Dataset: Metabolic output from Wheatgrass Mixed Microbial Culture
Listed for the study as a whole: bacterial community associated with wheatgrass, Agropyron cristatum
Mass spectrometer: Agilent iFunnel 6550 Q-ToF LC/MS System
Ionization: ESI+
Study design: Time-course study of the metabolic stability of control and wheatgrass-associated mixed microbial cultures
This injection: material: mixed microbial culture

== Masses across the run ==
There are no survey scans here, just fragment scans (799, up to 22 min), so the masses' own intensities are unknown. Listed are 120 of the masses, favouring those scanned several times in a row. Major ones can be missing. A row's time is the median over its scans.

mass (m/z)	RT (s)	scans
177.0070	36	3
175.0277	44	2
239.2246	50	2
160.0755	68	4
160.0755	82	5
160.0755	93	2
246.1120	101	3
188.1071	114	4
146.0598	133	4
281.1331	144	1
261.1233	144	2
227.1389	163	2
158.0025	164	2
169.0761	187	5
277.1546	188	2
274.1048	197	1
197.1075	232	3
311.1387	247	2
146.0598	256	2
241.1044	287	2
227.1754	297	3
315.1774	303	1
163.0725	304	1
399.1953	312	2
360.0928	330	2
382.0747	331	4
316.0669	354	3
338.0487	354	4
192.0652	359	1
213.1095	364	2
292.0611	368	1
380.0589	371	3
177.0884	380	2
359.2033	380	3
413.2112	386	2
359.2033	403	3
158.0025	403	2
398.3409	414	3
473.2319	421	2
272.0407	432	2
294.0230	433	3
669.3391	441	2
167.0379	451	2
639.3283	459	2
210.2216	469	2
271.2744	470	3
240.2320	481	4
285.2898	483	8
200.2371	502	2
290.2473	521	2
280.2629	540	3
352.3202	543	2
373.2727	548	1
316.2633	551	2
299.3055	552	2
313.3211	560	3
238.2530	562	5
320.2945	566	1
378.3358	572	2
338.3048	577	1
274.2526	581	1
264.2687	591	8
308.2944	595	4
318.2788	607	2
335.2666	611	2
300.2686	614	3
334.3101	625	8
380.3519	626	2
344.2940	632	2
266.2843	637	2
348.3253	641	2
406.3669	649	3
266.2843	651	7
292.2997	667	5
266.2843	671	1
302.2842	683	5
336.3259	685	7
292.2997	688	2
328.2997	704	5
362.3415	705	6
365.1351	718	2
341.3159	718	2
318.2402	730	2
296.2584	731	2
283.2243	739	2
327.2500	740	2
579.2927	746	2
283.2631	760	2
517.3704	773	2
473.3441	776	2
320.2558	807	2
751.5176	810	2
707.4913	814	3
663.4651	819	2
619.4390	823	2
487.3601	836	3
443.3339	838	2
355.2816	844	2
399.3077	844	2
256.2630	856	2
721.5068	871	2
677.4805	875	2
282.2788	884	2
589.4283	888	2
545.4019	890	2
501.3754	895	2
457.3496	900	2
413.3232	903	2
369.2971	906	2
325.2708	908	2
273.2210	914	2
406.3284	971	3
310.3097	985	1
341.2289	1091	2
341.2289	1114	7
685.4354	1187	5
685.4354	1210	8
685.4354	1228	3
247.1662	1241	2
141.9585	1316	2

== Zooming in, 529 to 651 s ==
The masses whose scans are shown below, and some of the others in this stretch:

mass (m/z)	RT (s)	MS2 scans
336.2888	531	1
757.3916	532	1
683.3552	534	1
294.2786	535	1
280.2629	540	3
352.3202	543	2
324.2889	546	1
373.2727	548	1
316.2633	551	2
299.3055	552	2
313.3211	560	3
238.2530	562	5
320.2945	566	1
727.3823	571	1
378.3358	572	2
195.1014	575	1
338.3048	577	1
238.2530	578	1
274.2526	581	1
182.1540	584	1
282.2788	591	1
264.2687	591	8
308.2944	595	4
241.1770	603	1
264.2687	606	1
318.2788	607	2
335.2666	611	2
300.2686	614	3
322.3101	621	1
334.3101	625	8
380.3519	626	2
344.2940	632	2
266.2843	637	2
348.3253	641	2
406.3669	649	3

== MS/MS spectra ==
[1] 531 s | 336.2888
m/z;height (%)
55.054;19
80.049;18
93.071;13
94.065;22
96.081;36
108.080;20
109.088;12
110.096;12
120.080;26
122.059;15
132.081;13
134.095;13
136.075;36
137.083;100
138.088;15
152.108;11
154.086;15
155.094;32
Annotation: Candidate ion formulas, none certain: C21H38NO2+ 0.86. The first would be C21H37NO2 as [M+H]+. If C21H38NO2+: assigned product ions: 154.086 C8H12NO2+, 152.108 C9H14NO+, 136.075 C8H10NO+, 132.081 C9H10N+, 120.080 C8H10N+, 110.096 C7H12N+, 108.080 C7H10N+, 96.081 C6H10N+, 94.065 C6H8N+, 93.071 C7H9+, 80.049 C5H6N+, 55.054 C4H7+.

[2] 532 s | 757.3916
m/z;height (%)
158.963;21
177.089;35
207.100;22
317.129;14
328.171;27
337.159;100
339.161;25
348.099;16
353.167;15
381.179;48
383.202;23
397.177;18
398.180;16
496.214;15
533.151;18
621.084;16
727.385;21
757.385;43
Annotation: Candidate ion formulas, none certain: C35H62N2NaO12S+ 0.11.

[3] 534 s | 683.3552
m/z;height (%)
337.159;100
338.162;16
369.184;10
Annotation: Candidate ion formulas, none certain: C38H55N2O5S2+ 0.16.

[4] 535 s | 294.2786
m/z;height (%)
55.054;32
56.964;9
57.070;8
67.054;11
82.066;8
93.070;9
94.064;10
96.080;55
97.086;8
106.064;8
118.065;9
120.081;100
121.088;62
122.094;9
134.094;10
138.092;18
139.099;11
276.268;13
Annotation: Best ion formula, uncertain: C19H36NO+.
Assigned peaks: 55.054 C4H7+; 57.070 C4H9+; 67.054 C5H7+; 93.070 C7H9+; 94.064 C6H8N+; 96.080 C6H10N+; 120.081 C8H10N+; 121.088 C8H11N+•; 138.092 C8H12NO+; 276.268 C19H34N+ (loss of H2O)

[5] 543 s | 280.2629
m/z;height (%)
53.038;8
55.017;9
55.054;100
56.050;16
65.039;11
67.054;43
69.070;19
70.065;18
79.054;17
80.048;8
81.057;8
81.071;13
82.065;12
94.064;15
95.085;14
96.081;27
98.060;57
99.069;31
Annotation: Likely formula C18H33NO ([M+H]+, ion C18H34NO+).
Assigned peaks: 53.038 C4H5+; 55.017 C3H3O+; 55.054 C4H7+; 56.050 C3H6N+; 65.039 C5H5+; 67.054 C5H7+; 69.070 C5H9+; 70.065 C4H8N+; 79.054 C6H7+; 80.048 C5H6N+; 81.071 C6H9+; 82.065 C5H8N+; 95.085 C7H11+; 96.081 C6H10N+; 98.060 C5H8NO+

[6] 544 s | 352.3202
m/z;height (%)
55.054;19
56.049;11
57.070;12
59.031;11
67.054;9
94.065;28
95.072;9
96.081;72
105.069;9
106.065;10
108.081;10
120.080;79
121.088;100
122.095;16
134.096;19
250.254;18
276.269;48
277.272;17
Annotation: Best ion formula, uncertain: C22H42NO2+. This spectrum alone may not be enough to confirm it.
Assigned peaks: 55.054 C4H7+; 57.070 C4H9+; 67.054 C5H7+; 276.269 C19H34N+ (loss of C3H8O2)

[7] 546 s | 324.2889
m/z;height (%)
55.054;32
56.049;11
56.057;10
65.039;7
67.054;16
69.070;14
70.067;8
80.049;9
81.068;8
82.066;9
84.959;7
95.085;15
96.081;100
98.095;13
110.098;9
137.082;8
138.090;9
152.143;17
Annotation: Likely formula C20H37NO2 ([M+H]+, ion C20H38NO2+).
Assigned peaks: 55.054 C4H7+; 56.049 C3H6N+; 65.039 C5H5+; 67.054 C5H7+; 69.070 C5H9+; 80.049 C5H6N+; 82.066 C5H8N+; 95.085 C7H11+; 96.081 C6H10N+; 98.095 C6H12N+; 138.090 C8H12NO+; 152.143 C10H18N+

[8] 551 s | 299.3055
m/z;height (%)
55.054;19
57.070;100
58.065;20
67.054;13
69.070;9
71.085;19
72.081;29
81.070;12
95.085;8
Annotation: Likely formula C18H38N2O ([M+H]+, ion C18H39N2O+).
Assigned peaks: 55.054 C4H7+; 57.070 C4H9+; 58.065 C3H8N+; 67.054 C5H7+; 69.070 C5H9+; 71.085 C5H11+; 72.081 C4H10N+; 81.070 C6H9+; 95.085 C7H11+

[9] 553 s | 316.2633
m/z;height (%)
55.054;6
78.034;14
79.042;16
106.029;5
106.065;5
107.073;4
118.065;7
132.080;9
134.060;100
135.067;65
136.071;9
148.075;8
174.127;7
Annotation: Candidate ion formulas, none certain: C21H34NO+ 0.88. If C21H34NO+: fragment formulas: 174.127 C12H16N+, 148.075 C9H10NO+, 134.060 C8H8NO+, 132.080 C9H10N+, 118.065 C8H8N+, 106.065 C7H8N+, 106.029 C6H4NO+, 78.034 C5H4N+, 55.054 C4H7+.

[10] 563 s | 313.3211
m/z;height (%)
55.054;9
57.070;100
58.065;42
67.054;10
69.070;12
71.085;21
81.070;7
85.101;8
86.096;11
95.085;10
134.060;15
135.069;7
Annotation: Likely formula C19H40N2O ([M+H]+, ion C19H41N2O+).
Assigned peaks: 55.054 C4H7+; 57.070 C4H9+; 58.065 C3H8N+; 67.054 C5H7+; 69.070 C5H9+; 71.085 C5H11+; 81.070 C6H9+; 85.101 C6H13+; 86.096 C5H12N+; 95.085 C7H11+

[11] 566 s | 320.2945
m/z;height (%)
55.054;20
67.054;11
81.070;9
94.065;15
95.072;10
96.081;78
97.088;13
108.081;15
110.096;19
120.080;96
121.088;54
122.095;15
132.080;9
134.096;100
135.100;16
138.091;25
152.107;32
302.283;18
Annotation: Likely formula C21H37NO ([M+H]+, ion C21H38NO+).
Assigned peaks: 55.054 C4H7+; 67.054 C5H7+; 81.070 C6H9+; 94.065 C6H8N+; 96.081 C6H10N+; 108.081 C7H10N+; 110.096 C7H12N+; 120.080 C8H10N+; 121.088 C8H11N+•; 122.095 C8H12N+; 132.080 C9H10N+; 134.096 C9H12N+; 138.091 C8H12NO+; 152.107 C9H14NO+; 302.283 C21H36N+ (loss of H2O)

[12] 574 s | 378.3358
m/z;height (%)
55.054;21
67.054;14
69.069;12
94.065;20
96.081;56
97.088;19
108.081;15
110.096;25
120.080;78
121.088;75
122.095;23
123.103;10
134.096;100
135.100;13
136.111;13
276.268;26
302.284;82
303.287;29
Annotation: Candidate ion formulas, none certain: C24H44NO2+ 0.77. The first would be C24H43NO2 as [M+H]+. If C24H44NO2+: fragments: 302.284 C21H36N+, 276.268 C19H34N+, 134.096 C9H12N+, 120.080 C8H10N+, 110.096 C7H12N+, 108.081 C7H10N+, 96.081 C6H10N+, 94.065 C6H8N+, 69.069 C5H9+, 67.054 C5H7+, 55.054 C4H7+.

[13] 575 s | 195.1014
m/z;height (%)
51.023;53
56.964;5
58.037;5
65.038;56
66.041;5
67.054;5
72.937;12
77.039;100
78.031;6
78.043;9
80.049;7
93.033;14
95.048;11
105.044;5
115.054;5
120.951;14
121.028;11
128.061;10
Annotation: Likely formula C11H14O3 ([M+H]+, ion C11H15O3+). Likely class: Benzene and substituted derivatives.
Structure candidates for C11H14O3 [M+H]+, most likely first: Butyl paraben, CCCCOC(=O)c1ccc(O)cc1, p=35%; Ethyl 4-ethoxybenzoate, CCOC(=O)c1ccc(OCC)cc1, p=18%; 4-Butoxybenzoic acid, CCCCOc1ccc(C(=O)O)cc1, p=9%; something else, p=38%
Assigned peaks: 51.023 C4H3+; 65.038 C5H5+; 67.054 C5H7+; 77.039 C6H5+; 93.033 C6H5O+; 95.048 C6H7O+; 115.054 C9H7+; 121.028 C7H5O2+ (loss of C4H10O)

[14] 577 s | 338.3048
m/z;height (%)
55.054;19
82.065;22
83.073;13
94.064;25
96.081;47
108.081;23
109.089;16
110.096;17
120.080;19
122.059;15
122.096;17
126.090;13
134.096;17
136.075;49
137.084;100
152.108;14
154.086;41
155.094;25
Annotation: Best ion formula, uncertain: C21H40NO2+.
Assigned peaks: 55.054 C4H7+; 82.065 C5H8N+; 94.064 C6H8N+; 96.081 C6H10N+; 108.081 C7H10N+; 110.096 C7H12N+; 120.080 C8H10N+; 122.059 C7H8NO+; 122.096 C8H12N+; 126.090 C7H12NO+; 134.096 C9H12N+; 136.075 C8H10NO+; 137.084 C8H11NO+•; 152.108 C9H14NO+; 154.086 C8H12NO2+

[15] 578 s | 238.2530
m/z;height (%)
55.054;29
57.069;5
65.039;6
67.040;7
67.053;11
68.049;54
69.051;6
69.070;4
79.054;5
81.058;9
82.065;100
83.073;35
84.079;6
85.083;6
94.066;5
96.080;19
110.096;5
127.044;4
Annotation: Tentatively 5-methyl-4-undecyl-3,4-dihydro-2H-pyrrole, CCCCCCCCCCCC1CCN=C1C or a related isomer (C16H31N, [M+H]+).
Assigned peaks: 55.054 C4H7+; 57.069 C4H9+; 65.039 C5H5+; 67.053 C5H7+; 68.049 C4H6N+; 69.070 C5H9+; 79.054 C6H7+; 82.065 C5H8N+; 96.080 C6H10N+; 110.096 C7H12N+

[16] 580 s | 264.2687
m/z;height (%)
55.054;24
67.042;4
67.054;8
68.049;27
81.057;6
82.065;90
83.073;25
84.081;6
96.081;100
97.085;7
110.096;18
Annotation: Likely formula C18H33N ([M+H]+, ion C18H34N+).
Assigned peaks: 55.054 C4H7+; 67.054 C5H7+; 68.049 C4H6N+; 82.065 C5H8N+; 84.081 C5H10N+; 96.081 C6H10N+; 110.096 C7H12N+

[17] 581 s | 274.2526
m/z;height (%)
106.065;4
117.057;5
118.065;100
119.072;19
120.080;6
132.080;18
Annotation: Likely formula C19H31N ([M+H]+, ion C19H32N+).
Structure candidates for C19H31N [M+H]+, most likely first: CCCCCCCCCCCCC=Cc1ccccn1 (in silico), p=6%; 3-dodecyl-2-ethenylpyridine, C=Cc1ncccc1CCCCCCCCCCCC, p=4%; something else, p=90%
Assigned peaks: 106.065 C7H8N+; 118.065 C8H8N+; 120.080 C8H10N+; 132.080 C9H10N+

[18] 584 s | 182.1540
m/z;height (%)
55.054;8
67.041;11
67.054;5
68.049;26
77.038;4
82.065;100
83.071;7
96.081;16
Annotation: Likely formula C11H19NO ([M+H]+, ion C11H20NO+).
Assigned peaks: 55.054 C4H7+; 67.054 C5H7+; 68.049 C4H6N+; 77.038 C6H5+; 82.065 C5H8N+; 96.081 C6H10N+ (loss of C5H10O)

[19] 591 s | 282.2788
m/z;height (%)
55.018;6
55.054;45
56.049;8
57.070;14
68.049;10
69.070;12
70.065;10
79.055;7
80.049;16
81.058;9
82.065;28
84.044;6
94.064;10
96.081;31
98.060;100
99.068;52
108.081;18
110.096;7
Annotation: Likely formula C18H35NO ([M+H]+, ion C18H36NO+).
Assigned peaks: 55.018 C3H3O+; 55.054 C4H7+; 56.049 C3H6N+; 57.070 C4H9+; 68.049 C4H6N+; 69.070 C5H9+; 70.065 C4H8N+; 79.055 C6H7+; 80.049 C5H6N+; 82.065 C5H8N+; 84.044 C4H6NO+; 94.064 C6H8N+; 96.081 C6H10N+; 98.060 C5H8NO+; 108.081 C7H10N+; 110.096 C7H12N+

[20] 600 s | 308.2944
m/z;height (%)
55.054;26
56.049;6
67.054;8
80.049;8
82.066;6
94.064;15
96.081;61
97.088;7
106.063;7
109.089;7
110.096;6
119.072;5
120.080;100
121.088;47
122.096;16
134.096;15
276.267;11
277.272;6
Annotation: Likely formula C20H37NO ([M+H]+, ion C20H38NO+). A better scan would help confirm this.
Assigned peaks: 55.054 C4H7+; 56.049 C3H6N+; 67.054 C5H7+; 80.049 C5H6N+; 82.066 C5H8N+; 94.064 C6H8N+; 96.081 C6H10N+; 110.096 C7H12N+; 120.080 C8H10N+; 121.088 C8H11N+•; 122.096 C8H12N+; 134.096 C9H12N+

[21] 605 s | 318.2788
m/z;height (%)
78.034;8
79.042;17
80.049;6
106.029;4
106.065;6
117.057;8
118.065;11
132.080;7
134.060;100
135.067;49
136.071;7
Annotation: Best ion formula, uncertain: C21H36NO+.
Assigned peaks: 78.034 C5H4N+; 79.042 C5H5N+•; 80.049 C5H6N+; 106.029 C6H4NO+; 106.065 C7H8N+; 118.065 C8H8N+; 132.080 C9H10N+; 134.060 C8H8NO+; 135.067 C8H9NO+•

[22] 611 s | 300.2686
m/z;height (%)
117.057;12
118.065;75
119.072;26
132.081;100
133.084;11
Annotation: Composition C21H34N+; not identified further.
Assigned peaks: 117.057 C8H7N+•; 118.065 C8H8N+; 119.072 C8H9N+•; 132.081 C9H10N+

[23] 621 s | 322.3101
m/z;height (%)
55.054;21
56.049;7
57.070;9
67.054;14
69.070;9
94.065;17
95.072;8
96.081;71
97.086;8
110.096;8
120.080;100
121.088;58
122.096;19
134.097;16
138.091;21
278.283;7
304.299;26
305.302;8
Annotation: Best ion formula, uncertain: C21H40NO+.
Assigned peaks: 55.054 C4H7+; 56.049 C3H6N+; 57.070 C4H9+; 67.054 C5H7+; 69.070 C5H9+; 94.065 C6H8N+; 96.081 C6H10N+; 110.096 C7H12N+; 120.080 C8H10N+; 121.088 C8H11N+•; 122.096 C8H12N+; 134.097 C9H12N+; 138.091 C8H12NO+; 278.283 C19H36N+ (loss of C2H4O); 304.299 C21H38N+ (loss of H2O)

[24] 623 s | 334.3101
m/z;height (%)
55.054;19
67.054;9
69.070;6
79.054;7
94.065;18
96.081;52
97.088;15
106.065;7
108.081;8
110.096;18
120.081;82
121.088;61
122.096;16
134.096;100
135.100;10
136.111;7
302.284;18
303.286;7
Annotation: Composition C22H40NO+; not identified further.
Assigned peaks: 55.054 C4H7+; 67.054 C5H7+; 69.070 C5H9+; 79.054 C6H7+; 94.065 C6H8N+; 96.081 C6H10N+; 106.065 C7H8N+; 108.081 C7H10N+; 110.096 C7H12N+; 120.081 C8H10N+; 121.088 C8H11N+•; 122.096 C8H12N+; 134.096 C9H12N+; 136.111 C9H14N+; 302.284 C21H36N+ (loss of CH4O)

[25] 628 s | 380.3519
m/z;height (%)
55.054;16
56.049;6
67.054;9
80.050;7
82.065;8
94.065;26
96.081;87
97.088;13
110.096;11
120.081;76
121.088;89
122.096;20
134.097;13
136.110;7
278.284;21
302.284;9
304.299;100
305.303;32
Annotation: Candidate ion formulas, none certain: C24H46NO2+ 0.85. The first would be C24H45NO2 as [M+H]+. If C24H46NO2+: assigned ions: 304.299 C21H38N+, 302.284 C21H36N+, 278.284 C19H36N+, 134.097 C9H12N+, 122.096 C8H12N+, 120.081 C8H10N+, 110.096 C7H12N+, 96.081 C6H10N+, 94.065 C6H8N+, 82.065 C5H8N+, 80.050 C5H6N+, 67.054 C5H7+, 56.049 C3H6N+, 55.054 C4H7+.

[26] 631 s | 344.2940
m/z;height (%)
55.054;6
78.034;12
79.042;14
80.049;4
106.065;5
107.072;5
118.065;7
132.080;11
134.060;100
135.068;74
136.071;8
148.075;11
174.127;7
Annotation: Best ion formula, uncertain: C23H38NO+.
Structure candidates for C23H37NO [M+H]+, most likely first: CCCCCCCCC=CCCCCCCCC(=O)c1cccnc1 (in silico), p=19%; something else, p=81%
Assigned peaks: 55.054 C4H7+; 78.034 C5H4N+; 79.042 C5H5N+•; 80.049 C5H6N+; 106.065 C7H8N+; 118.065 C8H8N+; 132.080 C9H10N+; 134.060 C8H8NO+; 135.068 C8H9NO+•; 148.075 C9H10NO+; 174.127 C12H16N+

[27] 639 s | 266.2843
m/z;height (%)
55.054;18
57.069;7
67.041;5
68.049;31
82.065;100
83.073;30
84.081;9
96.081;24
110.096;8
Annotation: Best ion formula, uncertain: C18H36N+.
Assigned peaks: 55.054 C4H7+; 57.069 C4H9+; 68.049 C4H6N+; 82.065 C5H8N+; 84.081 C5H10N+; 96.081 C6H10N+; 110.096 C7H12N+

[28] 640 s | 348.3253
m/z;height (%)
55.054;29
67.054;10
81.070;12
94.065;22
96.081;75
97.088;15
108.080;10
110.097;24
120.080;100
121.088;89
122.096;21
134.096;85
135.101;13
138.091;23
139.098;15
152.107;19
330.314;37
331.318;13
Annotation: Composition C23H42NO+; not identified further.
Assigned peaks: 55.054 C4H7+; 67.054 C5H7+; 81.070 C6H9+; 94.065 C6H8N+; 96.081 C6H10N+; 108.080 C7H10N+; 110.097 C7H12N+; 120.080 C8H10N+; 121.088 C8H11N+•; 122.096 C8H12N+; 134.096 C9H12N+; 138.091 C8H12NO+; 152.107 C9H14NO+; 330.314 C23H40N+ (loss of H2O)

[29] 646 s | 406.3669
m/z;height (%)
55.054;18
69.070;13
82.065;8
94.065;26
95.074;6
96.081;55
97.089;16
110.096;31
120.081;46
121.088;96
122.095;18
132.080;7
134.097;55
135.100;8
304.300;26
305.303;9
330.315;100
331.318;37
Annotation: Candidate ion formulas, none certain: C26H48NO2+ 0.77. The first would be C26H47NO2 as [M+H]+. If C26H48NO2+: assigned ions: 330.315 C23H40N+, 304.300 C21H38N+, 134.097 C9H12N+, 132.080 C9H10N+, 120.081 C8H10N+, 110.096 C7H12N+, 96.081 C6H10N+, 94.065 C6H8N+, 82.065 C5H8N+, 69.070 C5H9+, 55.054 C4H7+.

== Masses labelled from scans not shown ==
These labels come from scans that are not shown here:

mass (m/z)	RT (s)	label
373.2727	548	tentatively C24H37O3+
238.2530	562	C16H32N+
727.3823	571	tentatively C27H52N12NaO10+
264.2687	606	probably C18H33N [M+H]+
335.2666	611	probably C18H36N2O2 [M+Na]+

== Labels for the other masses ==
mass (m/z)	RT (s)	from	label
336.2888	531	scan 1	unlabelled
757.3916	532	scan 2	unlabelled
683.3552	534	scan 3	unlabelled
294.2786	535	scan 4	tentatively C19H36NO+
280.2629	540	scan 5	probably C18H33NO [M+H]+
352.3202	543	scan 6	tentatively C22H42NO2+
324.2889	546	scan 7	probably C20H37NO2 [M+H]+
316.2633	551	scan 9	unlabelled
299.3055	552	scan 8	probably C18H38N2O [M+H]+
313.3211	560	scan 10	probably C19H40N2O [M+H]+
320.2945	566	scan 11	probably C21H37NO [M+H]+
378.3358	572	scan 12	unlabelled
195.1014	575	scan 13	probably C11H14O3 [M+H]+
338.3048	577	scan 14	tentatively C21H40NO2+
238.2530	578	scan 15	tentatively 5-methyl-4-undecyl-3,4-dihydro-2H-pyrrole or an isomer, C16H31N [M+H]+
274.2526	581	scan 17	probably C19H31N [M+H]+
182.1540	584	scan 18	probably C11H19NO [M+H]+
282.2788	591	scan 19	probably C18H35NO [M+H]+
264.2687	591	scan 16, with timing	probably [M+H-H2O]+ of the molecule that gives 282.2788 (C18H35NO)
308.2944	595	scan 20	probably C20H37NO [M+H]+
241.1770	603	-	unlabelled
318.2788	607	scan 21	tentatively C21H36NO+
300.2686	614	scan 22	C21H34N+
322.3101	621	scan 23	tentatively C21H40NO+
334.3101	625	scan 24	C22H40NO+
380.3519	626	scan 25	unlabelled
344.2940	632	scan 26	tentatively C23H38NO+
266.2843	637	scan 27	tentatively C18H36N+
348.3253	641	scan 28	C23H42NO+
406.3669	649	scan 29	unlabelled

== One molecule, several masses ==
- At 591 s, 2 masses probably come from one molecule, C18H35NO: 282.2788 [M+H]+ and 264.2687 [M+H-H2O]+.